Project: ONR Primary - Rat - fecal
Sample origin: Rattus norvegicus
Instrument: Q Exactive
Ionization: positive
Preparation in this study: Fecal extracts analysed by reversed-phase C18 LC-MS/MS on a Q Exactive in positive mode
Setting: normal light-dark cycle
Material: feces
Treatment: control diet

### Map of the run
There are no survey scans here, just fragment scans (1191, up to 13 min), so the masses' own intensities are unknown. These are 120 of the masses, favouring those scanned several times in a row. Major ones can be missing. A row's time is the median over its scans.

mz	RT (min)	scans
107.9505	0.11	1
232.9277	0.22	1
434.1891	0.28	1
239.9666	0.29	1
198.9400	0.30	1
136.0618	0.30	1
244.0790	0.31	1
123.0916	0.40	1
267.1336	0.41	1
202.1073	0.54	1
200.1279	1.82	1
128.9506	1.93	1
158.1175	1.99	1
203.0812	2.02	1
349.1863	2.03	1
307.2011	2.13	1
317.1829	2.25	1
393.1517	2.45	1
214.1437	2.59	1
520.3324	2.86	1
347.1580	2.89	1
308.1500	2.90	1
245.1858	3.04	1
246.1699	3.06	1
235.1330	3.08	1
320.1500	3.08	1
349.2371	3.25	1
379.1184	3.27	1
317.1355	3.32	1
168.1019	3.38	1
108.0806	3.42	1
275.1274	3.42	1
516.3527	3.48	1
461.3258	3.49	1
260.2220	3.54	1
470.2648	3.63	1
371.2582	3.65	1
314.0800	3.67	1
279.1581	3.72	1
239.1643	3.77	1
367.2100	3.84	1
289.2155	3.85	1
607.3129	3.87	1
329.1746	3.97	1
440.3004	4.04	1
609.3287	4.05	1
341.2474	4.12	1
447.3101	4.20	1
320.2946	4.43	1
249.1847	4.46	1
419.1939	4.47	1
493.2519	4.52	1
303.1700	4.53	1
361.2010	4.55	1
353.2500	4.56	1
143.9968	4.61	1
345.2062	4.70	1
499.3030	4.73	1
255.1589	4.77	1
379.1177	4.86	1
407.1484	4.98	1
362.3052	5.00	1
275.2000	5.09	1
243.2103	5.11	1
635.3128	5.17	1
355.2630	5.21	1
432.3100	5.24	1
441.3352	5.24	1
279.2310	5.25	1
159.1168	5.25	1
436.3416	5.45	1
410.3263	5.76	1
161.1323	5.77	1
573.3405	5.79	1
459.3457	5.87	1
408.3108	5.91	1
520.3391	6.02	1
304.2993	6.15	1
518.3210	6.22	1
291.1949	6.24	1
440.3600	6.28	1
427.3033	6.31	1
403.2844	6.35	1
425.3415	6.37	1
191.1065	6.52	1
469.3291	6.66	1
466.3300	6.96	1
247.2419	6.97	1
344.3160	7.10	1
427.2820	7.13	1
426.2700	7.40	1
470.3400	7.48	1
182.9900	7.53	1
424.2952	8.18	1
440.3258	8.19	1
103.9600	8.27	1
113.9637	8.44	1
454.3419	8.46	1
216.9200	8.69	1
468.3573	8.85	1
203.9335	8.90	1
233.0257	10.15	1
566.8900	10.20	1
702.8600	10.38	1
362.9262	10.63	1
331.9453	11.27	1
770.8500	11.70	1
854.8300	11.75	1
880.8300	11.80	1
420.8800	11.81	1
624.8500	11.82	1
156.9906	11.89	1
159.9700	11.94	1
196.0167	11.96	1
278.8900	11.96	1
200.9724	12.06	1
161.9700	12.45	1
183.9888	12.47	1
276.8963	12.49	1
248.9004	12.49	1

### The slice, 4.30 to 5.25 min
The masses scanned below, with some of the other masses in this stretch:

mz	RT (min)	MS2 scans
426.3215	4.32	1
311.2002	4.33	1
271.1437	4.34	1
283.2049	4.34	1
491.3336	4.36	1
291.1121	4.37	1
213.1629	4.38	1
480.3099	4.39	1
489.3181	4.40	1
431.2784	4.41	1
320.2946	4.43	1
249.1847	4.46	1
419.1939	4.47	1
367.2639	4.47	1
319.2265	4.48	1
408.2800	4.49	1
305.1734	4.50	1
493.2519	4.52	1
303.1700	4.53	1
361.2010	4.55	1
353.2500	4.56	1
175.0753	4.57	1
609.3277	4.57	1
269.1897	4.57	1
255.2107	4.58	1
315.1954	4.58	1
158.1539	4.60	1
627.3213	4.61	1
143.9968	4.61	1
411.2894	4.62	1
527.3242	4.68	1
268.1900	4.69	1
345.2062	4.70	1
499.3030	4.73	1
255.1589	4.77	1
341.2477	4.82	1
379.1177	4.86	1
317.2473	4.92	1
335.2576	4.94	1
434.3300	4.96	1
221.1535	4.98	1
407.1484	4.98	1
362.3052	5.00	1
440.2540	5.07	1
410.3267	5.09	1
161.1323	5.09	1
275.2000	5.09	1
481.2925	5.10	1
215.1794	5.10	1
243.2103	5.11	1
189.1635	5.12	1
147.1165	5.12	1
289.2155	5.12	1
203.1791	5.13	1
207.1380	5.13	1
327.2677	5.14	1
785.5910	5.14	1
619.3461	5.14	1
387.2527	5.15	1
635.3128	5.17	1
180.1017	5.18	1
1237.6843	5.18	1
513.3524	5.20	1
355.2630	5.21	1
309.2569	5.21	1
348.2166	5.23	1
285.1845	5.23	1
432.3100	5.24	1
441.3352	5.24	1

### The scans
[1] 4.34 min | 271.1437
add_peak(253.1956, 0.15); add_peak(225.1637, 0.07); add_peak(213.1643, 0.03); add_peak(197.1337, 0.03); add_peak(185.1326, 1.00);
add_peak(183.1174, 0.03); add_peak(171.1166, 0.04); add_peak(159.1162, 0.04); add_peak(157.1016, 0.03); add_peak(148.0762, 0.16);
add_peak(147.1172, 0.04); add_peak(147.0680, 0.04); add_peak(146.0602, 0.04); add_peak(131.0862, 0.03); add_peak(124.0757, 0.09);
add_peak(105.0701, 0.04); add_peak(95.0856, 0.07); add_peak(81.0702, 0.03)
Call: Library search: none. Tentative formulas, best first: C16H19N2O2+ 0.62. If right, neutral C16H18N2O2, [M+H]+. Assuming C16H19N2O2+: assigned product ions: 185.1326 C14H17+, 148.0762 C9H10NO+, 146.0602 C9H8NO+, 124.0757 C7H10NO+, 95.0856 C7H11+.

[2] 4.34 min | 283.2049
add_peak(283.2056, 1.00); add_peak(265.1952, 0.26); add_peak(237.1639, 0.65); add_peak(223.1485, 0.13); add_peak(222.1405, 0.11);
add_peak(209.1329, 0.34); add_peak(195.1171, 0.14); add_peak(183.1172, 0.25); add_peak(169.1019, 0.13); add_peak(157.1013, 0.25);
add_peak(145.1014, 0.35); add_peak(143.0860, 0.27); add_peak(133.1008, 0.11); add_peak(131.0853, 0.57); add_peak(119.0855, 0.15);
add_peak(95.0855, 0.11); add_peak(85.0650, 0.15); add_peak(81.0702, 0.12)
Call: The ion is C20H27O+.
Assigned peaks: 283.2056 C20H27O+ (precursor) | 265.1952 C20H25+ loss of H2O | 237.1639 C18H21+ loss of C2H6O | 223.1485 C17H19+ loss of C3H8O | 222.1405 C17H18+• | 209.1329 C16H17+ loss of C4H10O | 195.1171 C15H15+ loss of C5H12O | 183.1172 C14H15+ loss of C6H12O | 169.1019 C13H13+ loss of C7H14O | 157.1013 C12H13+ loss of C8H14O | 145.1014 C11H13+ loss of C9H14O | 143.0860 C11H11+ loss of C9H16O | 133.1008 C10H13+ loss of C10H14O | 131.0853 C10H11+ loss of C10H16O | 119.0855 C9H11+ loss of C11H16O | 95.0855 C7H11+ loss of C13H16O | 85.0650 C5H9O+ loss of C15H18 | 81.0702 C6H9+

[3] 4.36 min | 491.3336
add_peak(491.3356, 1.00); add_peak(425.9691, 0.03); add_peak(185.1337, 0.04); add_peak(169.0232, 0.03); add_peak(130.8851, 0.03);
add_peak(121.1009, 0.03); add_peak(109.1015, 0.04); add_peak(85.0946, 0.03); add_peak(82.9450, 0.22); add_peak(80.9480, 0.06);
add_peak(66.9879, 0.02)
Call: Best ion formula, uncertain: C27H48NaO6+. This ion alone may not settle the call.

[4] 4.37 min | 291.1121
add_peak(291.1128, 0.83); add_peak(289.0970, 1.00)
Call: Best ion formula, uncertain: C18H15N2O2+. A better scan would help confirm this.

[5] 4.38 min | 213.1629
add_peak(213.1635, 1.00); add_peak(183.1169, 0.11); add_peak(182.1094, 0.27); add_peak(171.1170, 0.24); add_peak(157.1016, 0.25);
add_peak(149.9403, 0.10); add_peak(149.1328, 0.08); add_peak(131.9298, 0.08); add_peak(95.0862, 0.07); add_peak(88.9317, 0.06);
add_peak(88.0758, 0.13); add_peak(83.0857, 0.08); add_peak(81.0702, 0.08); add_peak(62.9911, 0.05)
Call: Best ion formula, uncertain: C16H21+. A better scan would help confirm this.
Assigned peaks: 213.1635 C16H21+ (precursor) | 183.1169 C14H15+ loss of C2H6 | 171.1170 C13H15+ loss of C3H6 | 157.1016 C12H13+ loss of C4H8 | 149.1328 C11H17+ loss of C5H4 | 95.0862 C7H11+ loss of C9H10 | 83.0857 C6H11+ loss of C10H10 | 81.0702 C6H9+ loss of C10H12

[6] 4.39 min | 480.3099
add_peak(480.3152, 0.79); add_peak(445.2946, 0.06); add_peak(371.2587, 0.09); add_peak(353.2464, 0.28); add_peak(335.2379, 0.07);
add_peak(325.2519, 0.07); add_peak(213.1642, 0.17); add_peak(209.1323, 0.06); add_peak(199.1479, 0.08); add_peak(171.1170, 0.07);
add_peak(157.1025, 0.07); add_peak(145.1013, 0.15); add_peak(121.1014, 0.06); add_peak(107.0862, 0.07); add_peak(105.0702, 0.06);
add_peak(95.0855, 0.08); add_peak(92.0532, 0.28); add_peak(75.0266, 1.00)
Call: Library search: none. No confident formula. Small ions: 171.1170 C13H15+, 145.1013 C11H13+, 121.1014 C9H13+, 107.0862 C8H11+, 105.0702 C8H9+, 95.0855 C7H11+.

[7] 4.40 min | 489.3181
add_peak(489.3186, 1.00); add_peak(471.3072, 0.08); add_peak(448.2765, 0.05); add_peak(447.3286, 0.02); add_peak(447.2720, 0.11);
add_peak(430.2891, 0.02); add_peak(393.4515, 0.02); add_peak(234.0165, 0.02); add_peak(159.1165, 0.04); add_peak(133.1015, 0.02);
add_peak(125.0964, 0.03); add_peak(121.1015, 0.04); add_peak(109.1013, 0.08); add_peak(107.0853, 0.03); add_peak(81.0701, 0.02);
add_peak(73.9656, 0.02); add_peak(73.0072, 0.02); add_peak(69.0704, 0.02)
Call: Best ion formula, uncertain: C27H46NaO6+.
Assigned peaks: 489.3186 C27H46NaO6+ (precursor) | 471.3072 C27H44NaO5+ loss of H2O | 447.2720 C24H40NaO6+ loss of C3H6 | 159.1165 C12H15+ | 133.1015 C10H13+ | 125.0964 C8H13O+ | 121.1015 C9H13+ | 109.1013 C8H13+ | 107.0853 C8H11+ | 81.0701 C6H9+ | 69.0704 C5H9+

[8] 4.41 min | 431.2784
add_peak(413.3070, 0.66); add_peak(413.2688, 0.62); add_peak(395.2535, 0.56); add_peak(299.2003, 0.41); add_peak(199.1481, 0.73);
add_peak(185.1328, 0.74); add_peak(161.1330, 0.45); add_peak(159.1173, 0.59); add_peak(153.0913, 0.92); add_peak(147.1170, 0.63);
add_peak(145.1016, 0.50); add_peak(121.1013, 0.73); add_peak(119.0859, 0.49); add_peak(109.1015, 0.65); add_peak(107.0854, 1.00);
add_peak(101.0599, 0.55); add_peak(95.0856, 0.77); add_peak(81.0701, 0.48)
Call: Level 3: related to the [M+H]+ ion of 9-acetyl-17-hydroxy-10,14-dimethyl-20-oxahexacyclo[11.9.0.0<2,10>.0<4,9>.0<14, 19>.0<19,21>]docosane, CC(=O)C12CCCCC1CC1C3CC4OC45CC(O)CCC5(C)C3CCC12C, with +CO2 (+43.9898 Da). Formula C26H38O5, [M+H]+. The link is tentative.
Assigned peaks: 413.2688 C26H37O4+ loss of H2O | 199.1481 C15H19+ | 185.1328 C14H17+ | 161.1330 C12H17+ | 159.1173 C12H15+ | 153.0913 C9H13O2+ | 147.1170 C11H15+ | 145.1016 C11H13+ | 121.1013 C9H13+ | 119.0859 C9H11+ | 109.1015 C8H13+ | 107.0854 C8H11+ | 95.0856 C7H11+ | 81.0701 C6H9+

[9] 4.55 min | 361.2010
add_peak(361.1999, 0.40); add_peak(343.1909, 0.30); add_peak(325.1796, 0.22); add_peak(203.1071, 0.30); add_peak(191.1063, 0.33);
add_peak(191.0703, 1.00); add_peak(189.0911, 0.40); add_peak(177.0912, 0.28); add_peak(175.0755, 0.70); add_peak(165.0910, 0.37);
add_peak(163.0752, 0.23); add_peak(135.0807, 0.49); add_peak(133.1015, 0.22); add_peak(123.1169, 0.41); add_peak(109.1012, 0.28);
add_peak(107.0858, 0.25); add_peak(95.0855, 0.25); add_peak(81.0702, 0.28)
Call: The ion is C21H29O5+.
Assigned peaks: 361.1999 C21H29O5+ (precursor) | 343.1909 C21H27O4+ loss of H2O | 325.1796 C21H25O3+ loss of 2 H2O | 203.1071 C13H15O2+ loss of C8H14O3 | 191.1063 C12H15O2+ loss of C9H14O3 | 191.0703 C11H11O3+ loss of C10H18O2 | 189.0911 C12H13O2+ loss of C9H16O3 | 177.0912 C11H13O2+ loss of C10H16O3 | 175.0755 C11H11O2+ loss of C10H18O3 | 165.0910 C10H13O2+ loss of C11H16O3 | 163.0752 C10H11O2+ loss of C11H18O3 | 135.0807 C9H11O+ | 133.1015 C10H13+ | 123.1169 C9H15+ | 109.1012 C8H13+ | 107.0858 C8H11+ | 95.0855 C7H11+ | 81.0702 C6H9+

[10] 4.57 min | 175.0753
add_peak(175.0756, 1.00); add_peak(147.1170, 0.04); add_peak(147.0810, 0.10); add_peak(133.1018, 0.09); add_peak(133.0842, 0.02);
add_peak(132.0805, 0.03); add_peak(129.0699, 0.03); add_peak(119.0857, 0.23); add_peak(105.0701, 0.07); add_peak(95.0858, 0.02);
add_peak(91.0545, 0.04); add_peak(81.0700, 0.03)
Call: The ion is C11H11O2+.
Assigned peaks: 175.0756 C11H11O2+ (precursor) | 147.0810 C10H11O+ loss of CO | 129.0699 C10H9+ loss of CH2O2 | 119.0857 C9H11+ loss of C2O2 | 105.0701 C8H9+ loss of C3H2O2 | 91.0545 C7H7+ loss of C4H4O2

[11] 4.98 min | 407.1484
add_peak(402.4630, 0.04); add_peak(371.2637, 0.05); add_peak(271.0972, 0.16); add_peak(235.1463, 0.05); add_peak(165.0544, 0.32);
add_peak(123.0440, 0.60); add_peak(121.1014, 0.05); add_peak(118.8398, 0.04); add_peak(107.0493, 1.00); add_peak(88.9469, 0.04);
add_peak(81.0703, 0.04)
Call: Likely formula C24H22O6 ([M+H]+, ion C24H23O6+).
Assigned peaks: 271.0972 C16H15O4+ loss of C8H8O2 | 165.0544 C9H9O3+ | 123.0440 C7H7O2+ | 121.1014 C9H13+ | 107.0493 C7H7O+ | 81.0703 C6H9+

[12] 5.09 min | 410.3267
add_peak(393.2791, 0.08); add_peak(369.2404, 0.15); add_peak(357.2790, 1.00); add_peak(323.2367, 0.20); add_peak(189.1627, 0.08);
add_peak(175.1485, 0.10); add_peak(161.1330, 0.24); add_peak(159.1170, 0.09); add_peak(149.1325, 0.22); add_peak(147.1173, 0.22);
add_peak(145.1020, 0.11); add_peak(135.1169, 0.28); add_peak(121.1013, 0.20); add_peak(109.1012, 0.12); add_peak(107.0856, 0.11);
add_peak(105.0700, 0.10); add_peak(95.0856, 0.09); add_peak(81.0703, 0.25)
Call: Likely Hyodeoxycholic acid, CC(CCC(=O)O)C1CCC2C3CC(O)C4CC(O)CCC4(C)C3CCC12C or a close isomer (C24H40O4, [M+NH4]+).
Chance of each structure for C24H40O4 [M+NH4]+: Hyodeoxycholic acid, CC(CCC(=O)O)C1CCC2C3CC(O)C4CC(O)CCC4(C)C3CCC12C 0.14 | 11beta,12beta-Dihydroxy-5beta-cholan-24-oic Acid, CC(CCC(=O)O)C1CCC2C3CCC4CCCCC4(C)C3C(O)C(O)C12C 0.11 | CC(CCC(=O)O)C1CCC2C3CCC4CC(O)CCC4(C)C3C(O)CC12C 0.06 | 1beta,3alpha-Dihydroxy-5beta-cholan-24-oic Acid, CC(CCC(=O)O)C1CCC2C3CCC4CC(O)CC(O)C4(C)C3CCC12C 0.04 | CC1C(O)C2C3CCC(CCCC(=O)O)C3(C)CCC2C2(C)CCC(O)CC12 0.03 | other 0.62
Assigned peaks: 357.2790 C24H37O2+ loss of 2 H2O + NH3 | 175.1485 C13H19+ | 161.1330 C12H17+ | 159.1170 C12H15+ | 149.1325 C11H17+ | 147.1173 C11H15+ | 145.1020 C11H13+ | 135.1169 C10H15+ | 121.1013 C9H13+ | 109.1012 C8H13+ | 107.0856 C8H11+ | 105.0700 C8H9+ | 95.0856 C7H11+ | 81.0703 C6H9+

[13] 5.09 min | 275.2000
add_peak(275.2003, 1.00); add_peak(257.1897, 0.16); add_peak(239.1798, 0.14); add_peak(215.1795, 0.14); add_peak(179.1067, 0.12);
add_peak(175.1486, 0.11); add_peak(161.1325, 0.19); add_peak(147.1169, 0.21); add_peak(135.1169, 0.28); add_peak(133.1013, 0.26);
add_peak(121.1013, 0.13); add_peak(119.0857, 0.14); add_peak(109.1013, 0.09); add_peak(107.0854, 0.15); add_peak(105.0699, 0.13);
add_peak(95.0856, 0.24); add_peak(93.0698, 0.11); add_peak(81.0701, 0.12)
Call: The ion is C18H27O2+.
Assigned peaks: 275.2003 C18H27O2+ (precursor) | 257.1897 C18H25O+ loss of H2O | 239.1798 C18H23+ loss of 2 H2O | 215.1795 C16H23+ loss of C2H4O2 | 179.1067 C11H15O2+ loss of C7H12 | 175.1486 C13H19+ loss of C5H8O2 | 161.1325 C12H17+ loss of C6H10O2 | 147.1169 C11H15+ loss of C7H12O2 | 135.1169 C10H15+ loss of C8H12O2 | 133.1013 C10H13+ loss of C8H14O2 | 121.1013 C9H13+ loss of C9H14O2 | 119.0857 C9H11+ loss of C9H16O2 | 109.1013 C8H13+ loss of C10H14O2 | 107.0854 C8H11+ loss of C10H16O2 | 105.0699 C8H9+ loss of C10H18O2 | 95.0856 C7H11+ loss of C11H16O2 | 93.0698 C7H9+ loss of C11H18O2 | 81.0701 C6H9+ loss of C12H18O2

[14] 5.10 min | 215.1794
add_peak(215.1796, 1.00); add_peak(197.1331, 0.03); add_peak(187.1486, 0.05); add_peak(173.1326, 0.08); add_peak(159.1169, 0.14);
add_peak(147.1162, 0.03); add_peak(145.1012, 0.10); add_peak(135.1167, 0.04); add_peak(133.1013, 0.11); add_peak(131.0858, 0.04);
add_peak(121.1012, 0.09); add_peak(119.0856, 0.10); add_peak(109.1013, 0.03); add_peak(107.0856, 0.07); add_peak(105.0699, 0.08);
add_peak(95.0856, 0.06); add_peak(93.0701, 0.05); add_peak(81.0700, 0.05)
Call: The ion is C16H23+. May be an in-source fragment.
Assigned peaks: 215.1796 C16H23+ (precursor) | 187.1486 C14H19+ loss of C2H4 | 173.1326 C13H17+ loss of C3H6 | 159.1169 C12H15+ loss of C4H8 | 147.1162 C11H15+ loss of C5H8 | 145.1012 C11H13+ loss of C5H10 | 135.1167 C10H15+ loss of C6H8 | 133.1013 C10H13+ loss of C6H10 | 131.0858 C10H11+ loss of C6H12 | 121.1012 C9H13+ loss of C7H10 | 119.0856 C9H11+ loss of C7H12 | 109.1013 C8H13+ loss of C8H10 | 107.0856 C8H11+ loss of C8H12 | 105.0699 C8H9+ loss of C8H14 | 95.0856 C7H11+ loss of C9H12 | 93.0701 C7H9+ loss of C9H14 | 81.0700 C6H9+ loss of C10H14

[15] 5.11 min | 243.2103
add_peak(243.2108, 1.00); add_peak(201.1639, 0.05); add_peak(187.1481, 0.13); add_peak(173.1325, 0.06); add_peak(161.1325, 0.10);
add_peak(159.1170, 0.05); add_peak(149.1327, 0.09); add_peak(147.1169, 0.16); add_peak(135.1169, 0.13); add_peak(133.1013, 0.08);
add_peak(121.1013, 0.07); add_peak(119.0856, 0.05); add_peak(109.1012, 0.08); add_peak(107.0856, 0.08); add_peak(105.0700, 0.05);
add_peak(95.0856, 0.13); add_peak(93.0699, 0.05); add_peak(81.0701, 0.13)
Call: The ion is C18H27+.
Assigned peaks: 243.2108 C18H27+ (precursor) | 201.1639 C15H21+ loss of C3H6 | 187.1481 C14H19+ loss of C4H8 | 173.1325 C13H17+ loss of C5H10 | 161.1325 C12H17+ loss of C6H10 | 159.1170 C12H15+ loss of C6H12 | 149.1327 C11H17+ loss of C7H10 | 147.1169 C11H15+ loss of C7H12 | 135.1169 C10H15+ loss of C8H12 | 133.1013 C10H13+ loss of C8H14 | 121.1013 C9H13+ loss of C9H14 | 119.0856 C9H11+ loss of C9H16 | 109.1012 C8H13+ loss of C10H14 | 107.0856 C8H11+ loss of C10H16 | 105.0700 C8H9+ loss of C10H18 | 95.0856 C7H11+ loss of C11H16 | 93.0699 C7H9+ loss of C11H18 | 81.0701 C6H9+ loss of C12H18

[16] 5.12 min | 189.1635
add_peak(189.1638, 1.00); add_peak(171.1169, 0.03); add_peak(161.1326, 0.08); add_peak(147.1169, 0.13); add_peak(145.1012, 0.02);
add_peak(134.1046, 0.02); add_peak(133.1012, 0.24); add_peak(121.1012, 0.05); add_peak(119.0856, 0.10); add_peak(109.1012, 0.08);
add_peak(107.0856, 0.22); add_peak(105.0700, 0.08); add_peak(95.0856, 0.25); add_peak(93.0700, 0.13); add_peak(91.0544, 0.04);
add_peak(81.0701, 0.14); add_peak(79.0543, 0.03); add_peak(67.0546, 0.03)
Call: The ion is C14H21+.
Assigned peaks: 189.1638 C14H21+ (precursor) | 161.1326 C12H17+ loss of C2H4 | 147.1169 C11H15+ loss of C3H6 | 145.1012 C11H13+ loss of C3H8 | 133.1012 C10H13+ loss of C4H8 | 121.1012 C9H13+ loss of C5H8 | 119.0856 C9H11+ loss of C5H10 | 109.1012 C8H13+ loss of C6H8 | 107.0856 C8H11+ loss of C6H10 | 105.0700 C8H9+ loss of C6H12 | 95.0856 C7H11+ loss of C7H10 | 93.0700 C7H9+ loss of C7H12 | 91.0544 C7H7+ loss of C7H14 | 81.0701 C6H9+ loss of C8H12 | 79.0543 C6H7+ loss of C8H14 | 67.0546 C5H7+ loss of C9H14

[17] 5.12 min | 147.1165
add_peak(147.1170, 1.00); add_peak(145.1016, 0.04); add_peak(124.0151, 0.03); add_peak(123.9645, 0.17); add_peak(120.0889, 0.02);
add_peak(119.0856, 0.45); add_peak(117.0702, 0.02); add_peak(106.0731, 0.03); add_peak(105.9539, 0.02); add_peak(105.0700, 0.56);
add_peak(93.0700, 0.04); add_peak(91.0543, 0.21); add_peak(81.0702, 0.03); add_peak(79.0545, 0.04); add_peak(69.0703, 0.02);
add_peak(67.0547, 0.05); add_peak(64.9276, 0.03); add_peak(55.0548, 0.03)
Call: The ion is C11H15+.
Assigned peaks: 147.1170 C11H15+ (precursor) | 119.0856 C9H11+ loss of C2H4 | 105.0700 C8H9+ loss of C3H6 | 93.0700 C7H9+ loss of C4H6 | 91.0543 C7H7+ loss of C4H8 | 81.0702 C6H9+ loss of C5H6 | 79.0545 C6H7+ loss of C5H8 | 67.0547 C5H7+ loss of C6H8 | 55.0548 C4H7+ loss of C7H8

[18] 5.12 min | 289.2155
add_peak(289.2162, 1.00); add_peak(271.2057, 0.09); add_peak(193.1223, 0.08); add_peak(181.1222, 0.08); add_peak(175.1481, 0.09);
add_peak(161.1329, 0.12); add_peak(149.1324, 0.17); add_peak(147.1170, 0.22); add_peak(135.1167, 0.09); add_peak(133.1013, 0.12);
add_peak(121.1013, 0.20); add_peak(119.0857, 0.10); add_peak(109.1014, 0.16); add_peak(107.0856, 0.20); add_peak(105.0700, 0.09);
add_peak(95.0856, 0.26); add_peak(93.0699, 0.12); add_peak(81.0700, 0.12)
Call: The ion is C19H29O2+.
Assigned peaks: 289.2162 C19H29O2+ (precursor) | 271.2057 C19H27O+ loss of H2O | 193.1223 C12H17O2+ loss of C7H12 | 181.1222 C11H17O2+ loss of C8H12 | 175.1481 C13H19+ loss of C6H10O2 | 161.1329 C12H17+ loss of C7H12O2 | 149.1324 C11H17+ loss of C8H12O2 | 147.1170 C11H15+ loss of C8H14O2 | 135.1167 C10H15+ loss of C9H14O2 | 133.1013 C10H13+ loss of C9H16O2 | 121.1013 C9H13+ loss of C10H16O2 | 119.0857 C9H11+ loss of C10H18O2 | 109.1014 C8H13+ loss of C11H16O2 | 107.0856 C8H11+ loss of C11H18O2 | 105.0700 C8H9+ loss of C11H20O2 | 95.0856 C7H11+ loss of C12H18O2 | 93.0699 C7H9+ loss of C12H20O2 | 81.0700 C6H9+

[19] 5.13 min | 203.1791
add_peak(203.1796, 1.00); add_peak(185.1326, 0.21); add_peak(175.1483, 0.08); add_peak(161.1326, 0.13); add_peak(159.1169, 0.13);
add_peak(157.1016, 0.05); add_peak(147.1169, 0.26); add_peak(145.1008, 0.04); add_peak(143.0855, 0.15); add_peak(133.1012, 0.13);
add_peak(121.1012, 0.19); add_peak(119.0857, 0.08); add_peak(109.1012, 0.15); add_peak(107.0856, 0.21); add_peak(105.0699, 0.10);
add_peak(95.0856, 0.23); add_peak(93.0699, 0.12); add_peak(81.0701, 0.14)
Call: The ion is C15H23+.
Assigned peaks: 203.1796 C15H23+ (precursor) | 175.1483 C13H19+ loss of C2H4 | 161.1326 C12H17+ loss of C3H6 | 159.1169 C12H15+ loss of C3H8 | 147.1169 C11H15+ loss of C4H8 | 145.1008 C11H13+ loss of C4H10 | 133.1012 C10H13+ loss of C5H10 | 121.1012 C9H13+ loss of C6H10 | 119.0857 C9H11+ loss of C6H12 | 109.1012 C8H13+ loss of C7H10 | 107.0856 C8H11+ loss of C7H12 | 105.0699 C8H9+ loss of C7H14 | 95.0856 C7H11+ loss of C8H12 | 93.0699 C7H9+ loss of C8H14 | 81.0701 C6H9+ loss of C9H14

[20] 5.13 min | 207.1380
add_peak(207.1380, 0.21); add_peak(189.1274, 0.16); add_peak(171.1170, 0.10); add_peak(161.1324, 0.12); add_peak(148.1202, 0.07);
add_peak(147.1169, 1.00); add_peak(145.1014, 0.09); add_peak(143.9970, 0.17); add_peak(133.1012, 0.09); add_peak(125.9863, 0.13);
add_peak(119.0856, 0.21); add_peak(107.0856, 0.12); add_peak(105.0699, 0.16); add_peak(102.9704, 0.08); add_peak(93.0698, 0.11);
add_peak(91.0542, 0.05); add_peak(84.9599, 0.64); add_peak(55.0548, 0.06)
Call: The ion is C13H19O2+.
Assigned peaks: 207.1380 C13H19O2+ (precursor) | 189.1274 C13H17O+ loss of H2O | 171.1170 C13H15+ loss of 2 H2O | 161.1324 C12H17+ loss of CH2O2 | 147.1169 C11H15+ loss of C2H4O2 | 145.1014 C11H13+ loss of C2H6O2 | 133.1012 C10H13+ loss of C3H6O2 | 119.0856 C9H11+ loss of C4H8O2 | 107.0856 C8H11+ loss of C5H8O2 | 105.0699 C8H9+ loss of C5H10O2 | 93.0698 C7H9+ loss of C6H10O2 | 91.0542 C7H7+ loss of C6H12O2 | 55.0548 C4H7+ loss of C9H12O2

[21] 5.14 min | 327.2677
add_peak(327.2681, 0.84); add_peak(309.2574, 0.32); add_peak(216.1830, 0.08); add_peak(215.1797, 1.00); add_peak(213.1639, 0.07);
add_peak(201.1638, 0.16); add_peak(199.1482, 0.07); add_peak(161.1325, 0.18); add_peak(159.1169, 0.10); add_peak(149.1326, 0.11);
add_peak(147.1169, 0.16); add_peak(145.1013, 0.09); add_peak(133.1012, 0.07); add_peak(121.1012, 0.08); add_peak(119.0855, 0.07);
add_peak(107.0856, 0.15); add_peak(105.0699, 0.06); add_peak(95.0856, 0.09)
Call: The ion is C23H35O+. Class: Steroids and steroid derivatives.
Assigned peaks: 327.2681 C23H35O+ (precursor) | 309.2574 C23H33+ loss of H2O | 215.1797 C16H23+ loss of C7H12O | 213.1639 C16H21+ loss of C7H14O | 201.1638 C15H21+ loss of C8H14O | 199.1482 C15H19+ loss of C8H16O | 161.1325 C12H17+ loss of C11H18O | 159.1169 C12H15+ loss of C11H20O | 149.1326 C11H17+ loss of C12H18O | 147.1169 C11H15+ loss of C12H20O | 145.1013 C11H13+ loss of C12H22O | 133.1012 C10H13+ loss of C13H22O | 121.1012 C9H13+ | 119.0855 C9H11+ | 107.0856 C8H11+ | 105.0699 C8H9+ | 95.0856 C7H11+

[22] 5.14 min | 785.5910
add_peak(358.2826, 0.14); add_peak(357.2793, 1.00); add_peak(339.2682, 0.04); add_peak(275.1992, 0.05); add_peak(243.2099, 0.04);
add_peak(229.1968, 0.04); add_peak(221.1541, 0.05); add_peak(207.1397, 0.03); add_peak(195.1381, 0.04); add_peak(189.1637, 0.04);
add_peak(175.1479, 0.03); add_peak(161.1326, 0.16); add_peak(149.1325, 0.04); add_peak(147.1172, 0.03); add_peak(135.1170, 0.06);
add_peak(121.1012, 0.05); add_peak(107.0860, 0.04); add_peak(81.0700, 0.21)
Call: Appears at about the same time as scan 12, and together they fit one molecule, C24H40O4, as [M+NH4]+ there and [2M+H]+ here. The ion is then C48H81O8+.
Assigned peaks: 357.2793 C24H37O2+ | 339.2682 C24H35O+ | 243.2099 C18H27+ | 221.1541 C14H21O2+ | 195.1381 C12H19O2+ | 161.1326 C12H17+ | 149.1325 C11H17+ | 135.1170 C10H15+ | 121.1012 C9H13+ | 107.0860 C8H11+ | 81.0700 C6H9+

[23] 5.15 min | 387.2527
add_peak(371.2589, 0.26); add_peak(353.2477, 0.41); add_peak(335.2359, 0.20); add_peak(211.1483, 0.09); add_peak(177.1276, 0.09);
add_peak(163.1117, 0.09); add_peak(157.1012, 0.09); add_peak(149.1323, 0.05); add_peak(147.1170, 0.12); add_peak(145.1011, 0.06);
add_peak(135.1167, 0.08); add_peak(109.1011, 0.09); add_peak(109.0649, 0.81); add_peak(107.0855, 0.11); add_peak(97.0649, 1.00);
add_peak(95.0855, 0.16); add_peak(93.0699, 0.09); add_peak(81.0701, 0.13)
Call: Likely formula C24H34O4 ([M+H]+, ion C24H35O4+). Class: Steroids and steroid derivatives.
Chance of each structure for C24H34O4 [M+H]+: CC(CCC(=O)O)C1CCC2C3C(=O)CC4=CC(=O)CCC4(C)C3CCC12C (in silico) 0.08 | Proligestone, CCC1OC2(C(C)=O)CCC3(O1)C1CCC4=CC(=O)CCC4(C)C1CCC23C 0.08 | COC(=O)CCCC1CCC2C3C(=O)CC4=CC(=O)CCC4(C)C3CCC12C 0.04 | other 0.80
Assigned peaks: 211.1483 C16H19+ loss of C8H16O4 | 177.1276 C12H17O+ | 163.1117 C11H15O+ | 157.1012 C12H13+ | 149.1323 C11H17+ | 147.1170 C11H15+ | 145.1011 C11H13+ | 135.1167 C10H15+ | 109.1011 C8H13+ | 109.0649 C7H9O+ | 107.0855 C8H11+ | 97.0649 C6H9O+ | 95.0855 C7H11+ | 93.0699 C7H9+ | 81.0701 C6H9+

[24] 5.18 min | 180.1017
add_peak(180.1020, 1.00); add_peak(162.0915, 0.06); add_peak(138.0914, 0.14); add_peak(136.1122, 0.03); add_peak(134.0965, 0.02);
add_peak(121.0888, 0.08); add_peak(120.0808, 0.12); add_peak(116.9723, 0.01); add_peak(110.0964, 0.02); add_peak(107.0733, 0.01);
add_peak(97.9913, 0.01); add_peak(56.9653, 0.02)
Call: The ion is C10H14NO2+.
Assigned peaks: 180.1020 C10H14NO2+ (precursor) | 162.0915 C10H12NO+ loss of H2O | 138.0914 C8H12NO+ loss of C2H2O | 136.1122 C9H14N+ loss of CO2 | 134.0965 C9H12N+ loss of CH2O2 | 121.0888 C8H11N+• | 120.0808 C8H10N+ loss of C2H4O2 | 110.0964 C7H12N+ loss of C3H2O2

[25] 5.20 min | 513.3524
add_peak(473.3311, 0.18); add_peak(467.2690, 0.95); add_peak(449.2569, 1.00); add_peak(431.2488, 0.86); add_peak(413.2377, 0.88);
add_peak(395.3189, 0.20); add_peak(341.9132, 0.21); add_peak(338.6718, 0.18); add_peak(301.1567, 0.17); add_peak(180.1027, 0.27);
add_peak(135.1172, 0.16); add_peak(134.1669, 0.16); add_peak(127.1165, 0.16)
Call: Best ion formula, uncertain: C30H50NaO5+. A better scan would help confirm this. Much of the strong signal is not assigned to this ion.

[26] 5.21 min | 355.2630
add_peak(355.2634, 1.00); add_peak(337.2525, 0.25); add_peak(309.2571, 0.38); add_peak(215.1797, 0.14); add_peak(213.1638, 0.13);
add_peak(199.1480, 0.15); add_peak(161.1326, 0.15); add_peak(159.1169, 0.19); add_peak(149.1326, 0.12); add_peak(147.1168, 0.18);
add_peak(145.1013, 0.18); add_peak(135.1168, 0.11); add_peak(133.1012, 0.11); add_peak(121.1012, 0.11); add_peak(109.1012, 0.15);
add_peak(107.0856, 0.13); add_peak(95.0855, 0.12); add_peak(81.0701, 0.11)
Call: The ion is C24H35O2+. Class: Steroids and steroid derivatives. May be an in-source fragment.
Assigned peaks: 355.2634 C24H35O2+ (precursor) | 337.2525 C24H33O+ loss of H2O | 309.2571 C23H33+ loss of CH2O2 | 215.1797 C16H23+ loss of C8H12O2 | 213.1638 C16H21+ loss of C8H14O2 | 199.1480 C15H19+ loss of C9H16O2 | 161.1326 C12H17+ loss of C12H18O2 | 159.1169 C12H15+ loss of C12H20O2 | 149.1326 C11H17+ | 147.1168 C11H15+ | 145.1013 C11H13+ | 135.1168 C10H15+ | 133.1012 C10H13+ | 121.1012 C9H13+ | 109.1012 C8H13+ | 107.0856 C8H11+ | 95.0855 C7H11+ | 81.0701 C6H9+

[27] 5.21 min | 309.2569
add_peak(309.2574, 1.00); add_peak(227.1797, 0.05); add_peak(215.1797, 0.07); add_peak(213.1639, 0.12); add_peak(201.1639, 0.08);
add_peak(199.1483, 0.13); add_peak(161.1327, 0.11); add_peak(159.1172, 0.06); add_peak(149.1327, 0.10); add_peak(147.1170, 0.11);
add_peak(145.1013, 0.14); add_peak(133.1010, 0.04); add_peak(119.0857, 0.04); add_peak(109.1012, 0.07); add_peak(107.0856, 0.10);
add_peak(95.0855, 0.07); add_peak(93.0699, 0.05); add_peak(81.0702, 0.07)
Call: Best ion formula, uncertain: C23H33+. A better scan would help confirm this.
Assigned peaks: 309.2574 C23H33+ (precursor) | 227.1797 C17H23+ loss of C6H10 | 215.1797 C16H23+ loss of C7H10 | 213.1639 C16H21+ loss of C7H12 | 201.1639 C15H21+ loss of C8H12 | 199.1483 C15H19+ loss of C8H14 | 161.1327 C12H17+ loss of C11H16 | 159.1172 C12H15+ loss of C11H18 | 149.1327 C11H17+ loss of C12H16 | 147.1170 C11H15+ loss of C12H18 | 145.1013 C11H13+ loss of C12H20 | 133.1010 C10H13+ loss of C13H20 | 119.0857 C9H11+ loss of C14H22 | 109.1012 C8H13+ | 107.0856 C8H11+ | 95.0855 C7H11+ | 93.0699 C7H9+ | 81.0702 C6H9+

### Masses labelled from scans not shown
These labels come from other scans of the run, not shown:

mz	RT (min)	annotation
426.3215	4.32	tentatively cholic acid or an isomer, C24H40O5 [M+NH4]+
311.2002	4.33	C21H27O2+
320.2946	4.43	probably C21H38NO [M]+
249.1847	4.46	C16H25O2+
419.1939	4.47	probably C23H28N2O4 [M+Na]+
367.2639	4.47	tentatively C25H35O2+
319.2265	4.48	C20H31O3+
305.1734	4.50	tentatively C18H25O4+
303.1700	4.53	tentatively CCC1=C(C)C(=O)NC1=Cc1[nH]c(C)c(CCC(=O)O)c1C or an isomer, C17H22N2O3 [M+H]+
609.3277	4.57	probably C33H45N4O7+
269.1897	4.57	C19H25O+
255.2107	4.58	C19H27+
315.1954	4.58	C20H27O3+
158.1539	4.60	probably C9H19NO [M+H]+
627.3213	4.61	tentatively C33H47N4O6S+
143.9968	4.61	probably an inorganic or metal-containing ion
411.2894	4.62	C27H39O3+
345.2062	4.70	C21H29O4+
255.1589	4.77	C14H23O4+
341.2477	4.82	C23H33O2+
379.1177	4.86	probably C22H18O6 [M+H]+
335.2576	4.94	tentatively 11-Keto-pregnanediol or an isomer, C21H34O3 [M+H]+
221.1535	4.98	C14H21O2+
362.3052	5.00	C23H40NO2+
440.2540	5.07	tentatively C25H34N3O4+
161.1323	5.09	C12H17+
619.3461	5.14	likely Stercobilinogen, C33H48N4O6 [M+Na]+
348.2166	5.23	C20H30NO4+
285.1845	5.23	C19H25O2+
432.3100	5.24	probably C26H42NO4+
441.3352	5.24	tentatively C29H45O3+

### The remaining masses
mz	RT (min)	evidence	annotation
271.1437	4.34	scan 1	unknown
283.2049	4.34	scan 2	C20H27O+
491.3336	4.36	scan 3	tentatively C27H48NaO6+
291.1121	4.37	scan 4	tentatively C18H15N2O2+
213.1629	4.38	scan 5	tentatively C16H21+
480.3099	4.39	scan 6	unknown
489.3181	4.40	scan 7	tentatively C27H46NaO6+
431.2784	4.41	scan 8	probably C26H38O5 [M+H]+
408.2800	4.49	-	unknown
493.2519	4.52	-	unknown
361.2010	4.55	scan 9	C21H29O5+
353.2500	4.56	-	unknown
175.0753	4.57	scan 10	C11H11O2+
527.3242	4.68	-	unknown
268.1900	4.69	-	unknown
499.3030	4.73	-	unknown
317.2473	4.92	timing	probably [M+H-H2O]+ of the molecule that gives 335.2576 (tentatively 11-Keto-pregnanediol or an isomer)
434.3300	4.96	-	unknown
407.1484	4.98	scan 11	probably C24H22O6 [M+H]+
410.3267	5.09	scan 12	likely Hyodeoxycholic acid or an isomer, C24H40O4 [M+NH4]+
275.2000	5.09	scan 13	C18H27O2+
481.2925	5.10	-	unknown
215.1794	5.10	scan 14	C16H23+
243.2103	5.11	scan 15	C18H27+
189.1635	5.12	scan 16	C14H21+
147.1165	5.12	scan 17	C11H15+
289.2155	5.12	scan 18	C19H29O2+
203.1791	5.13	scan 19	C15H23+
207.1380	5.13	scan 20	C13H19O2+
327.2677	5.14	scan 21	C23H35O+
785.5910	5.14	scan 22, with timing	probably [2M+H]+ of the molecule that gives 410.3267 (likely Hyodeoxycholic acid or an isomer)
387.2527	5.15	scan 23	probably C24H34O4 [M+H]+
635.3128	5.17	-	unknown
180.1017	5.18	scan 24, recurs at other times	C10H14NO2+ (perhaps background, or a peak's tail)
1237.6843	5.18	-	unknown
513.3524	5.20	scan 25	tentatively C30H50NaO5+ (the spectrum may be mixed)
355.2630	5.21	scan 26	C24H35O2+
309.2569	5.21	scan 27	tentatively C23H33+

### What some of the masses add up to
- At 4.94 min, 2 masses probably come from one molecule, tentatively 11-Keto-pregnanediol or an isomer (C21H34O3): 335.2576 [M+H]+ and 317.2473 [M+H-H2O]+.
- At 5.09 min, 2 masses probably come from one molecule, likely Hyodeoxycholic acid or an isomer (C24H40O4): 410.3267 [M+NH4]+ and 785.5910 [2M+H]+.